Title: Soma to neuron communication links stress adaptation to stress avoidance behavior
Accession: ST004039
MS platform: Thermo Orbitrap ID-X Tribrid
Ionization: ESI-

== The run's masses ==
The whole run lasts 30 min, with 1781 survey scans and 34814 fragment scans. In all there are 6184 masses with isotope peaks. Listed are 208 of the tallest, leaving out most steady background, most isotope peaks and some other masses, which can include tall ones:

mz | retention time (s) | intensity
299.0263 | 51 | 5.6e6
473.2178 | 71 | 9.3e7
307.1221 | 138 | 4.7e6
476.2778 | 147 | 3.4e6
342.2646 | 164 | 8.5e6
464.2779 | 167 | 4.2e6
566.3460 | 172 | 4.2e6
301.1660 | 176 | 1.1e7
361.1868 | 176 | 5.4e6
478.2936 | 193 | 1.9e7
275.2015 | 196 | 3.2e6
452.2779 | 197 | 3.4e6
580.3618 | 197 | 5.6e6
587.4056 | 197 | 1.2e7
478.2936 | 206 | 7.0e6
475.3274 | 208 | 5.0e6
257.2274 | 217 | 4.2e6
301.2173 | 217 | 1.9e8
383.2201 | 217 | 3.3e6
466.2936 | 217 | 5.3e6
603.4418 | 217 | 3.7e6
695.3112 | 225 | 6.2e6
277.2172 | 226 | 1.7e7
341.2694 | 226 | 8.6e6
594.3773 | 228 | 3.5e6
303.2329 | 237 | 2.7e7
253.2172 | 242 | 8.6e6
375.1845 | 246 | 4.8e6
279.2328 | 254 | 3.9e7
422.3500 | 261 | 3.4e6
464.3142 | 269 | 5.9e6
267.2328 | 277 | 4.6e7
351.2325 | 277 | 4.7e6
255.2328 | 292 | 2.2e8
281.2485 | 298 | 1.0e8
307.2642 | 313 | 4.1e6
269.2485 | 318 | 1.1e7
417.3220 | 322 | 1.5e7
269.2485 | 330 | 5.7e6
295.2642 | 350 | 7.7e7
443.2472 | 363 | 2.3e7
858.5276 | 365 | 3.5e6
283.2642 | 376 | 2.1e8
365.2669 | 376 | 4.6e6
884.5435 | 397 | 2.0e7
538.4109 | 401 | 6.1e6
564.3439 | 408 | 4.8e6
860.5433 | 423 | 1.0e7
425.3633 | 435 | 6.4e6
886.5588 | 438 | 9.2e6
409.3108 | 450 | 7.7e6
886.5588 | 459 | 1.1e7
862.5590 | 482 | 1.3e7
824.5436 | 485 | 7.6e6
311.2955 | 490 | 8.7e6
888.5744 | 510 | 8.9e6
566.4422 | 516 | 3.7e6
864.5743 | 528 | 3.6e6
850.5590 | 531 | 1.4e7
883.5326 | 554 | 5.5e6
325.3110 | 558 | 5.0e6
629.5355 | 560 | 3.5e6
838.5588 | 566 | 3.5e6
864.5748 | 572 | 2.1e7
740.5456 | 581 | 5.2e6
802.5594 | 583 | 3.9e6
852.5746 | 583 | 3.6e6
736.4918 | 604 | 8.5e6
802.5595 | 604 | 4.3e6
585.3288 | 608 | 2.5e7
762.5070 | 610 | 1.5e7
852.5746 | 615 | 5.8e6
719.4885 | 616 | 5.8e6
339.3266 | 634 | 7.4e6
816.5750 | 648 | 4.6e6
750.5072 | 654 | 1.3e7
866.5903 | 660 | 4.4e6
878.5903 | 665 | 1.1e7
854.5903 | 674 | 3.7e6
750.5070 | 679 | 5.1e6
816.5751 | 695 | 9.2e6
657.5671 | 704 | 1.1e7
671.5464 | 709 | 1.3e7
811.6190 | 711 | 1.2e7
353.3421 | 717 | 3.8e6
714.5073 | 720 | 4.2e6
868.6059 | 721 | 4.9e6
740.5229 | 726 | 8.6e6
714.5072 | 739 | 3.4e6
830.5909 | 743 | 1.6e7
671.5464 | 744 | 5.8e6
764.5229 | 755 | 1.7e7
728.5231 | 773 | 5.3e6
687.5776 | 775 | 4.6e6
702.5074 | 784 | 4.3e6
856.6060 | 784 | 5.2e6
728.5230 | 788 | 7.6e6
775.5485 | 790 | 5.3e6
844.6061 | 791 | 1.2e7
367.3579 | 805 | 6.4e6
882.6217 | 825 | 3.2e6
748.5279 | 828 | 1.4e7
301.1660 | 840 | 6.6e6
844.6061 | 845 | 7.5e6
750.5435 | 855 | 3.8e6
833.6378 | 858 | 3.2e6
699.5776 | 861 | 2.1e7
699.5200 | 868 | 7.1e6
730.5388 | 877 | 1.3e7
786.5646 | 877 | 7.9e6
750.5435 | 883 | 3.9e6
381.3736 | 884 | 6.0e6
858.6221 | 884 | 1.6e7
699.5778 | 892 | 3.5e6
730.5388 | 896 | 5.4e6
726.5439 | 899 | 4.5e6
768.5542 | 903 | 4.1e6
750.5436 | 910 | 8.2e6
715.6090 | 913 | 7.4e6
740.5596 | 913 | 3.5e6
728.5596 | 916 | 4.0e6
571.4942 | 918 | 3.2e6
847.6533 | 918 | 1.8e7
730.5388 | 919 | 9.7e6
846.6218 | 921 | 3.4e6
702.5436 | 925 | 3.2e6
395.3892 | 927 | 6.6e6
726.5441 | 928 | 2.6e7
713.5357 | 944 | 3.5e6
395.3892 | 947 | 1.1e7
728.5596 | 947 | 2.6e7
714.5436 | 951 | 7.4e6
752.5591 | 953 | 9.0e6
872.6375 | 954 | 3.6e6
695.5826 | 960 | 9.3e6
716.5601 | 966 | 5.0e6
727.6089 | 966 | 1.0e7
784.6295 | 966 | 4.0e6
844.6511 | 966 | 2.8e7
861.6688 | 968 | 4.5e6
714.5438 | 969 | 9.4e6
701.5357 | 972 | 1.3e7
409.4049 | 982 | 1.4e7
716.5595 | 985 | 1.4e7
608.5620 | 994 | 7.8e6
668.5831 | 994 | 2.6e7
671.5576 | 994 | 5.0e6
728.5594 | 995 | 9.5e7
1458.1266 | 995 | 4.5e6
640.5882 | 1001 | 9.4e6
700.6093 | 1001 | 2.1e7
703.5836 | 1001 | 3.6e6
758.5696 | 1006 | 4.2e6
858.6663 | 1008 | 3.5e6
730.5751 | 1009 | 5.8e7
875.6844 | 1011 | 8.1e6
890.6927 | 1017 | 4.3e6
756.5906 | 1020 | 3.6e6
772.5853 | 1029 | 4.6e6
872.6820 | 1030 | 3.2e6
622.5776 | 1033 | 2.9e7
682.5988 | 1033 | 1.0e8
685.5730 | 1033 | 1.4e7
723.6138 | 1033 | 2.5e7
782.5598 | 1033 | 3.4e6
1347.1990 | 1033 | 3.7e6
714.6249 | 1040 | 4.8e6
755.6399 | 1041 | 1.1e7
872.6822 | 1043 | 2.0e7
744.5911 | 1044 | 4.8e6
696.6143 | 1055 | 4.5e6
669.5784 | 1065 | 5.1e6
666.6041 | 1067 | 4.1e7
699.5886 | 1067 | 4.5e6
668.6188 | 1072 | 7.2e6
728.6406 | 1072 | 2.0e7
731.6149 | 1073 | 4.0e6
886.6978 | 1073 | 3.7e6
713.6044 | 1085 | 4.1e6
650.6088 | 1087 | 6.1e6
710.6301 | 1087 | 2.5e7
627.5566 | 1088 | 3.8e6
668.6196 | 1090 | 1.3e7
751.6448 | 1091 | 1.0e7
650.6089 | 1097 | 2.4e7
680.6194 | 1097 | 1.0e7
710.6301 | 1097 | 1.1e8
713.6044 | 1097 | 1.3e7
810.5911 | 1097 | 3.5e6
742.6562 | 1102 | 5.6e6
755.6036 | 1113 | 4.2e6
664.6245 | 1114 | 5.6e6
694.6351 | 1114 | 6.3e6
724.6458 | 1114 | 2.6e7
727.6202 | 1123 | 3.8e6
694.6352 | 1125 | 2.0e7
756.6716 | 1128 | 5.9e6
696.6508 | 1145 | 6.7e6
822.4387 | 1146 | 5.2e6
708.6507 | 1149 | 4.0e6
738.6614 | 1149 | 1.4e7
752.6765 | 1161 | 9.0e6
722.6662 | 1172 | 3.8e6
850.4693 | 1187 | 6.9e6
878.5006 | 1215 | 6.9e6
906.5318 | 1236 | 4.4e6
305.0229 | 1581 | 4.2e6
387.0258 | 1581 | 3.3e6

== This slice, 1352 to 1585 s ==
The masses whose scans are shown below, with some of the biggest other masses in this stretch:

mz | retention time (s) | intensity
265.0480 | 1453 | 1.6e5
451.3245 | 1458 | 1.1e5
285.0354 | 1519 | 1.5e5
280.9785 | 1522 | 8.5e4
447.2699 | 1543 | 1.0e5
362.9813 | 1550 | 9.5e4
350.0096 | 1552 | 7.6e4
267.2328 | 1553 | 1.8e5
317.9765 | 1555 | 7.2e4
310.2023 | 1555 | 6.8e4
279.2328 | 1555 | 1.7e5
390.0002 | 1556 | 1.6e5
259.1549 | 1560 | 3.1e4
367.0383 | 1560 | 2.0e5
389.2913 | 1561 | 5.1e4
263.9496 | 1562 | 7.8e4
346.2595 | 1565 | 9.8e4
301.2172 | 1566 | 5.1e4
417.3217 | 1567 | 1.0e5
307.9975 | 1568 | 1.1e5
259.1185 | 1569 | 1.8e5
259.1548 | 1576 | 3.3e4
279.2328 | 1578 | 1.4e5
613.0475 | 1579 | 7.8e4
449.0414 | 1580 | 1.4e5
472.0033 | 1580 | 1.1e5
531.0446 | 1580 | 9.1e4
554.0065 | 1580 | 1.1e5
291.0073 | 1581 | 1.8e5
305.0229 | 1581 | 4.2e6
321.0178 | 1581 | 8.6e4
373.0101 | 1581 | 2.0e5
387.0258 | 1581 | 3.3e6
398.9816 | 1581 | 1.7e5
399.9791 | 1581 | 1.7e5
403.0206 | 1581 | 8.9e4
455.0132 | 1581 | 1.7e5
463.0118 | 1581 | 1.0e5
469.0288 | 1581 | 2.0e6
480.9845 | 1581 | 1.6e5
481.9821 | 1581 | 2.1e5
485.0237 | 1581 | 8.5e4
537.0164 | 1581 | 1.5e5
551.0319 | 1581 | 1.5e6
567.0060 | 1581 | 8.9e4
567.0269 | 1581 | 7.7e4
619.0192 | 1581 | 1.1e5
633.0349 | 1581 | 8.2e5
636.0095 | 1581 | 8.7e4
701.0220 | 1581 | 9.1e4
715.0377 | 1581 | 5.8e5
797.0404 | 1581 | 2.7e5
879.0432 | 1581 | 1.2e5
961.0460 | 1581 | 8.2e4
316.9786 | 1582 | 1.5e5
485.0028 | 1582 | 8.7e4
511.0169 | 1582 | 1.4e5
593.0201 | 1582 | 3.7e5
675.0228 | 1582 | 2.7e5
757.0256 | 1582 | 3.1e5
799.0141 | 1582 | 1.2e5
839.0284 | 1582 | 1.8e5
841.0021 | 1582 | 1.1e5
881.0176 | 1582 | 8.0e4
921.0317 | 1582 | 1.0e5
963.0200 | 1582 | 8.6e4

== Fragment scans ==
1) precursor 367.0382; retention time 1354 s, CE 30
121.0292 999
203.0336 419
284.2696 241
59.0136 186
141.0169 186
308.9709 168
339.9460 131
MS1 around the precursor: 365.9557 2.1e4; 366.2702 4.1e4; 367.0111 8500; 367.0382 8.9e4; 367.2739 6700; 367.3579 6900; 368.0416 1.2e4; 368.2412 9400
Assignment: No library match. Formula: undetermined.

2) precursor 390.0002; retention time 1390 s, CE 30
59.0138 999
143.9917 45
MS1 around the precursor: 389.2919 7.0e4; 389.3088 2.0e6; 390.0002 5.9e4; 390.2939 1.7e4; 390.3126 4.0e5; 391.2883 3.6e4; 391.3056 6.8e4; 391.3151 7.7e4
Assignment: Reads as salt cluster ion (C8H12NO11Na4-). (p = 0.97) The spectrum may be mixed.

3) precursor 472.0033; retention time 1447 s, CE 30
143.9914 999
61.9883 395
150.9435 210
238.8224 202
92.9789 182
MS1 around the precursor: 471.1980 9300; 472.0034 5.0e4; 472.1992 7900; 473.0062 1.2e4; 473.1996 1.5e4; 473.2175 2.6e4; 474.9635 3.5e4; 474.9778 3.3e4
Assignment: Reads as salt cluster ion (C10H15NO13Na5-). A better scan would help confirm this. (p = 0.69)

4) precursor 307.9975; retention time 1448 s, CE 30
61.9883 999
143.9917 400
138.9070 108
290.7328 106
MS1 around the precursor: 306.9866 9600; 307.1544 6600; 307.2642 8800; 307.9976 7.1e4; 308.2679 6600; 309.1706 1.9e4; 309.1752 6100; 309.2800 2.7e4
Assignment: Reads as salt cluster ion (C6H9NO9Na3-). (p = 0.96)

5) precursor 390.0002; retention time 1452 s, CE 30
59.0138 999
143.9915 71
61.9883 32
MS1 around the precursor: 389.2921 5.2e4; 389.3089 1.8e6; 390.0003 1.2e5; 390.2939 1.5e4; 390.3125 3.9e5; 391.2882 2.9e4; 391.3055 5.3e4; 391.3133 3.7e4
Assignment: Reads as salt cluster ion (C8H12NO11Na4-). (p = 0.97) The spectrum may be mixed.

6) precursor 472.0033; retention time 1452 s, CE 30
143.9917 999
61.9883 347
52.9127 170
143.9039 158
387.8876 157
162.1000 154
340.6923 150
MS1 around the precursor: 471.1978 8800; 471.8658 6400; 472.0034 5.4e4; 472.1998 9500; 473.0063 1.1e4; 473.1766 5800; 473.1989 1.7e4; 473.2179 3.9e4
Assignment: Reads as salt cluster ion (C10H15NO13Na5-). A better scan would help confirm this. (p = 0.69)

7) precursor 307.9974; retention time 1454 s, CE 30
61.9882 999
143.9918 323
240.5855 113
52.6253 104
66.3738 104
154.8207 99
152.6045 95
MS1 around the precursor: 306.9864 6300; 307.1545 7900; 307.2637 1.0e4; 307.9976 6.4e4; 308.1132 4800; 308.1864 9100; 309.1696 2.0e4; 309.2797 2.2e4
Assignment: Reads as salt cluster ion (C6H9NO9Na3-). A better scan would help confirm this. (p = 0.95)

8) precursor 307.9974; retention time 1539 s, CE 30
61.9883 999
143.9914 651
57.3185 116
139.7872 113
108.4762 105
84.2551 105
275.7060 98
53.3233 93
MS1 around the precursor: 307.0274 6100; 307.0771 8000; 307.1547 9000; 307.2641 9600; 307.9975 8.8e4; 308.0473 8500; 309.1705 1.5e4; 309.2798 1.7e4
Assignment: Reads as salt cluster ion (C6H9NO9Na3-). A better scan would help confirm this. (p = 0.94)

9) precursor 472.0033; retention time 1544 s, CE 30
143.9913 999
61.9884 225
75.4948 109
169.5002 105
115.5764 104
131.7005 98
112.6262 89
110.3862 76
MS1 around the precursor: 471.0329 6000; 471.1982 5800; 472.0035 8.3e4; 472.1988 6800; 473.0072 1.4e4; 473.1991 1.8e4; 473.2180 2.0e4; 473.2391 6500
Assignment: Reads as salt cluster ion (C10H15NO13Na5-). (p = 0.69)

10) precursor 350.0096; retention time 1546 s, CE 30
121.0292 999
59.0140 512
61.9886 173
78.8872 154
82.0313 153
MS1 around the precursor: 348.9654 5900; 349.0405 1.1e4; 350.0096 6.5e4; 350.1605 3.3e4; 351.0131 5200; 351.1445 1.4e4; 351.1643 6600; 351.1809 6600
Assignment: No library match. Formula: undetermined.

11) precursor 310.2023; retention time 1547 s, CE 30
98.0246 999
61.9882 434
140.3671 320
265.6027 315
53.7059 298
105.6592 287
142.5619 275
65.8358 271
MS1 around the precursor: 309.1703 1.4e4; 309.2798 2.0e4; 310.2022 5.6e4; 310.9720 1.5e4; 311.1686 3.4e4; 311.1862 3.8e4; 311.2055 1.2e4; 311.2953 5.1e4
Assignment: Tentative composition C17H28NO4-. A better scan would help confirm this. Some main peaks are unassigned, so the spectrum may be mixed.

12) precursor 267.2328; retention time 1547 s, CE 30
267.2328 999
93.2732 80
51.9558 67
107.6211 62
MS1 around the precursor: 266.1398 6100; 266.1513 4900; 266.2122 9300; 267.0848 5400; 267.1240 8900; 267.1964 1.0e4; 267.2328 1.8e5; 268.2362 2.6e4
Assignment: Tentative composition C17H31O2-. A better scan would help confirm this.

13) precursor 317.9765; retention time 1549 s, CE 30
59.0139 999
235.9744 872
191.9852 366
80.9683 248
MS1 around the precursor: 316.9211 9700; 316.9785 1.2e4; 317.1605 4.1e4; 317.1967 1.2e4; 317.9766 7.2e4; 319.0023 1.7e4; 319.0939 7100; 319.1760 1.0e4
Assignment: Reads as salt cluster ion (C6H11NO8PNaK-). A better scan would help confirm this. (p = 0.93)

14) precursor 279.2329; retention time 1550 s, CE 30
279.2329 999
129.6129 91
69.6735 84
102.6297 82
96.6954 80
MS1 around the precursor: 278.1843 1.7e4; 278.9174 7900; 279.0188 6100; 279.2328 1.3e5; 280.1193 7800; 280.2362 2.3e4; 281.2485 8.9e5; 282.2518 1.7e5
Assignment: The ion is C18H31O2-. A better scan would help confirm this.

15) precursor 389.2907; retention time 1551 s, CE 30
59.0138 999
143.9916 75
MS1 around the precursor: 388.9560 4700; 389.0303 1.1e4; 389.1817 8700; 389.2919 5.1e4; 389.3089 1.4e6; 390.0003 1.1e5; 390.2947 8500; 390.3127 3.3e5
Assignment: The ion is C21H41O6-. (p = 0.92).
Peak assignments:
  m/z 59.0138 C2H3O2-

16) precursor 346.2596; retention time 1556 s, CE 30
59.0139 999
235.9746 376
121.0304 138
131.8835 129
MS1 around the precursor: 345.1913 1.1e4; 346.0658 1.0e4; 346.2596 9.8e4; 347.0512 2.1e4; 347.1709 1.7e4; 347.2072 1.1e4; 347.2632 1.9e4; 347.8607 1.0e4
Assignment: The ion is C18H36NO5-. (p = 0.98).
Peak assignments:
  m/z 121.0304 C7H5O2-
  m/z 59.0139 C2H3O2-
Structure candidates for C16H33NO3 [M+CH3COO]-, most likely first:
  0.28 Lauryl diethanolamide, CCCCCCCCCCCC(=O)N(CCO)CCO
  0.04 N-[2-(2-hydroxyethoxy)ethyl]dodecanamide, CCCCCCCCCCCC(=O)NCCOCCO
  0.68 something else

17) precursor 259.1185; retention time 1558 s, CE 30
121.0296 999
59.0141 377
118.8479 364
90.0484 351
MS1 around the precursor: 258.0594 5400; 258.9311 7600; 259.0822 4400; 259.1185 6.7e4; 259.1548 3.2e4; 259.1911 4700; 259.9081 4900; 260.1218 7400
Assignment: The ion is C12H19O6-. (p = 0.93).
Peak assignments:
  m/z 121.0296 C7H5O2-
  m/z 90.0484 C7H6-•
  m/z 59.0141 C2H3O2-

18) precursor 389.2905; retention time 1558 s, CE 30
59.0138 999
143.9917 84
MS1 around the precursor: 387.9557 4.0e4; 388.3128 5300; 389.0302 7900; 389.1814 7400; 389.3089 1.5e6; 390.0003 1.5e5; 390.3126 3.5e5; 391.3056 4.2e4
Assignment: The ion is C21H41O6-. (p = 0.97).
Peak assignments:
  m/z 59.0138 C2H3O2-

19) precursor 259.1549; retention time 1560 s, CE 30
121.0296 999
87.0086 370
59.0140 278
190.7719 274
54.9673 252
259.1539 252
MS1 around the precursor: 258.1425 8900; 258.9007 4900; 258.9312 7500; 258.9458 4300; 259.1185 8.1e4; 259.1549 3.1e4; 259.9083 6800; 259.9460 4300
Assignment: The ion is C13H23O5-. (p = 0.95).
Peak assignments:
  m/z 259.1539 precursor
  m/z 121.0296 C7H5O2-
  m/z 87.0086 C3H3O3-
  m/z 59.0140 C2H3O2-

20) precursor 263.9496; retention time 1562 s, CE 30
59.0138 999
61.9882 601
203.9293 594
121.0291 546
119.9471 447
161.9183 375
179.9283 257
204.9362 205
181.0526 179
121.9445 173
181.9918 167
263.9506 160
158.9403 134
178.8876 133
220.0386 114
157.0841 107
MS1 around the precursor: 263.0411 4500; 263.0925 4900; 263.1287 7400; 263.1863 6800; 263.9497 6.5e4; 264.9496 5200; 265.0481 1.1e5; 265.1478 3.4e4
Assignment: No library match. Formula: undetermined. Neutral losses: C2H4O2 to 203.9293.

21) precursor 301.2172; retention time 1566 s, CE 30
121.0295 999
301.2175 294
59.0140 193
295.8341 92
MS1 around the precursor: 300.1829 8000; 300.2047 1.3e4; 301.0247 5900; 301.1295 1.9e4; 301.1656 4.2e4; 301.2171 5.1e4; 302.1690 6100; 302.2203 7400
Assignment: The ion is C20H29O2-. (p = 0.96).
Peak assignments:
  m/z 301.2175 precursor
  m/z 121.0295 C7H5O2-
  m/z 59.0140 C2H3O2-

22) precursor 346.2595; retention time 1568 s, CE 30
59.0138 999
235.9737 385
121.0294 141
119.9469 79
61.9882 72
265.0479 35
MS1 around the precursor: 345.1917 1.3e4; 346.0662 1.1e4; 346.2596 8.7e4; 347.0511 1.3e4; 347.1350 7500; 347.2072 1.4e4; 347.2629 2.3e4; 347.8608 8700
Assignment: The ion is C18H36NO5-. (p = 0.98).
Peak assignments:
  m/z 121.0294 C7H5O2-
  m/z 59.0138 C2H3O2-
Structure candidates for C16H33NO3 [M+CH3COO]-, most likely first:
  0.28 Lauryl diethanolamide, CCCCCCCCCCCC(=O)N(CCO)CCO
  0.04 N-[2-(2-hydroxyethoxy)ethyl]dodecanamide, CCCCCCCCCCCC(=O)NCCOCCO
  0.68 something else

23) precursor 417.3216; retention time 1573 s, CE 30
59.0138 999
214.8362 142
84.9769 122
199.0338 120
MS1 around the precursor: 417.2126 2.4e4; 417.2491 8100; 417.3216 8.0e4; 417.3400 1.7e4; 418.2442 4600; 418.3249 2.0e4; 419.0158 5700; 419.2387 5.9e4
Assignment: The ion is C23H45O6-. (p = 0.96).
Peak assignments:
  m/z 59.0138 C2H3O2-

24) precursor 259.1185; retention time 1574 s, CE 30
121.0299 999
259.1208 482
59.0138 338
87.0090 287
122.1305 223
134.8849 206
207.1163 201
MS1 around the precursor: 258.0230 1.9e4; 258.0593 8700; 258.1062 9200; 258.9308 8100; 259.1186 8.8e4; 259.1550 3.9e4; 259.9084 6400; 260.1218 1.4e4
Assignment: The ion is C12H19O6-. (p = 0.94).
Peak assignments:
  m/z 259.1208 precursor
  m/z 121.0299 C7H5O2-
  m/z 87.0090 C3H3O3-
  m/z 59.0138 C2H3O2-

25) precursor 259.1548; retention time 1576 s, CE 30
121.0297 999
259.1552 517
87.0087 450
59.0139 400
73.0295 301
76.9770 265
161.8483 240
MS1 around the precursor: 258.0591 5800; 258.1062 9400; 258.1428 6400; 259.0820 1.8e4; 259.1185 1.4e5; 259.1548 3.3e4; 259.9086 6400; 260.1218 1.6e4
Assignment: The ion is C13H23O5-. (p = 0.98).
Peak assignments:
  m/z 259.1552 precursor
  m/z 121.0297 C7H5O2-
  m/z 87.0087 C3H3O3-
  m/z 73.0295 C3H5O2-
  m/z 59.0139 C2H3O2-

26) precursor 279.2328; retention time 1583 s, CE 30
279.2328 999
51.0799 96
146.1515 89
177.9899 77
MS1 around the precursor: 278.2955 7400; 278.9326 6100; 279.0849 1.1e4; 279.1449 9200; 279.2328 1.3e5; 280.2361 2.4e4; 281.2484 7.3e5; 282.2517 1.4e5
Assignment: The ion is C18H31O2-. A better scan would help confirm this.

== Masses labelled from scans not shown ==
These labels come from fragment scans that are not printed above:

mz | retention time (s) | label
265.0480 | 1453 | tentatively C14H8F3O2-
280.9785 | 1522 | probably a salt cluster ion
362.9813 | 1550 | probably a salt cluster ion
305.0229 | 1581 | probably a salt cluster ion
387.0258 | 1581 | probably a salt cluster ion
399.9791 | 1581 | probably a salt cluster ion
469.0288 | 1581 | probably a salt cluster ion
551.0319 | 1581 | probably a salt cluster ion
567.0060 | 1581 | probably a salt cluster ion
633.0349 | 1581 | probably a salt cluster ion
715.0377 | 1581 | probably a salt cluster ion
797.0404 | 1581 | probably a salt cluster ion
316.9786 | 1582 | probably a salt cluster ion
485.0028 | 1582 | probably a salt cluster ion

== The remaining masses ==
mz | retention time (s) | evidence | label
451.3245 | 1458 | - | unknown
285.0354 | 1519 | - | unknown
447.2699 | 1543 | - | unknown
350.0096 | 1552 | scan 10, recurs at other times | unknown (perhaps background, or a peak's tail)
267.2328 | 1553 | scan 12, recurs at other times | tentatively C17H31O2- (perhaps background, or a peak's tail)
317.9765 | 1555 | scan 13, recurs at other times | probably a salt cluster ion (perhaps background, or a peak's tail)
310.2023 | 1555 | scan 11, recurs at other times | tentatively C17H28NO4- (the spectrum may be mixed) (perhaps background, or a peak's tail)
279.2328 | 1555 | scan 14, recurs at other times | probably C18H31O2- (perhaps background, or a peak's tail)
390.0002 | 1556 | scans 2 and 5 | probably a salt cluster ion
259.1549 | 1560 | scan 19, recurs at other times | C13H23O5- (perhaps background, or a peak's tail)
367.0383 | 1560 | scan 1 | unknown
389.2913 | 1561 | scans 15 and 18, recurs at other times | C21H41O6- (perhaps background, or a peak's tail)
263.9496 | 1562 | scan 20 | unknown
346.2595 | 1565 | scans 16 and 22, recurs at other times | C18H36NO5- (perhaps background, or a peak's tail)
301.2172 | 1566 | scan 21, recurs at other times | C20H29O2- (perhaps background, or a peak's tail)
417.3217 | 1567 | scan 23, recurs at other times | C23H45O6- (perhaps background, or a peak's tail)
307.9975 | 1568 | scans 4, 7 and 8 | probably a salt cluster ion
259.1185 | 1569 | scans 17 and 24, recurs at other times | C12H19O6- (perhaps background, or a peak's tail)
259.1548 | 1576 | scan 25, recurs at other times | C13H23O5- (perhaps background, or a peak's tail)
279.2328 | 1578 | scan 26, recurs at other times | probably C18H31O2- (perhaps background, or a peak's tail)
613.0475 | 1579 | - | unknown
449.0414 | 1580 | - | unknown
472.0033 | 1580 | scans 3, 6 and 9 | probably a salt cluster ion
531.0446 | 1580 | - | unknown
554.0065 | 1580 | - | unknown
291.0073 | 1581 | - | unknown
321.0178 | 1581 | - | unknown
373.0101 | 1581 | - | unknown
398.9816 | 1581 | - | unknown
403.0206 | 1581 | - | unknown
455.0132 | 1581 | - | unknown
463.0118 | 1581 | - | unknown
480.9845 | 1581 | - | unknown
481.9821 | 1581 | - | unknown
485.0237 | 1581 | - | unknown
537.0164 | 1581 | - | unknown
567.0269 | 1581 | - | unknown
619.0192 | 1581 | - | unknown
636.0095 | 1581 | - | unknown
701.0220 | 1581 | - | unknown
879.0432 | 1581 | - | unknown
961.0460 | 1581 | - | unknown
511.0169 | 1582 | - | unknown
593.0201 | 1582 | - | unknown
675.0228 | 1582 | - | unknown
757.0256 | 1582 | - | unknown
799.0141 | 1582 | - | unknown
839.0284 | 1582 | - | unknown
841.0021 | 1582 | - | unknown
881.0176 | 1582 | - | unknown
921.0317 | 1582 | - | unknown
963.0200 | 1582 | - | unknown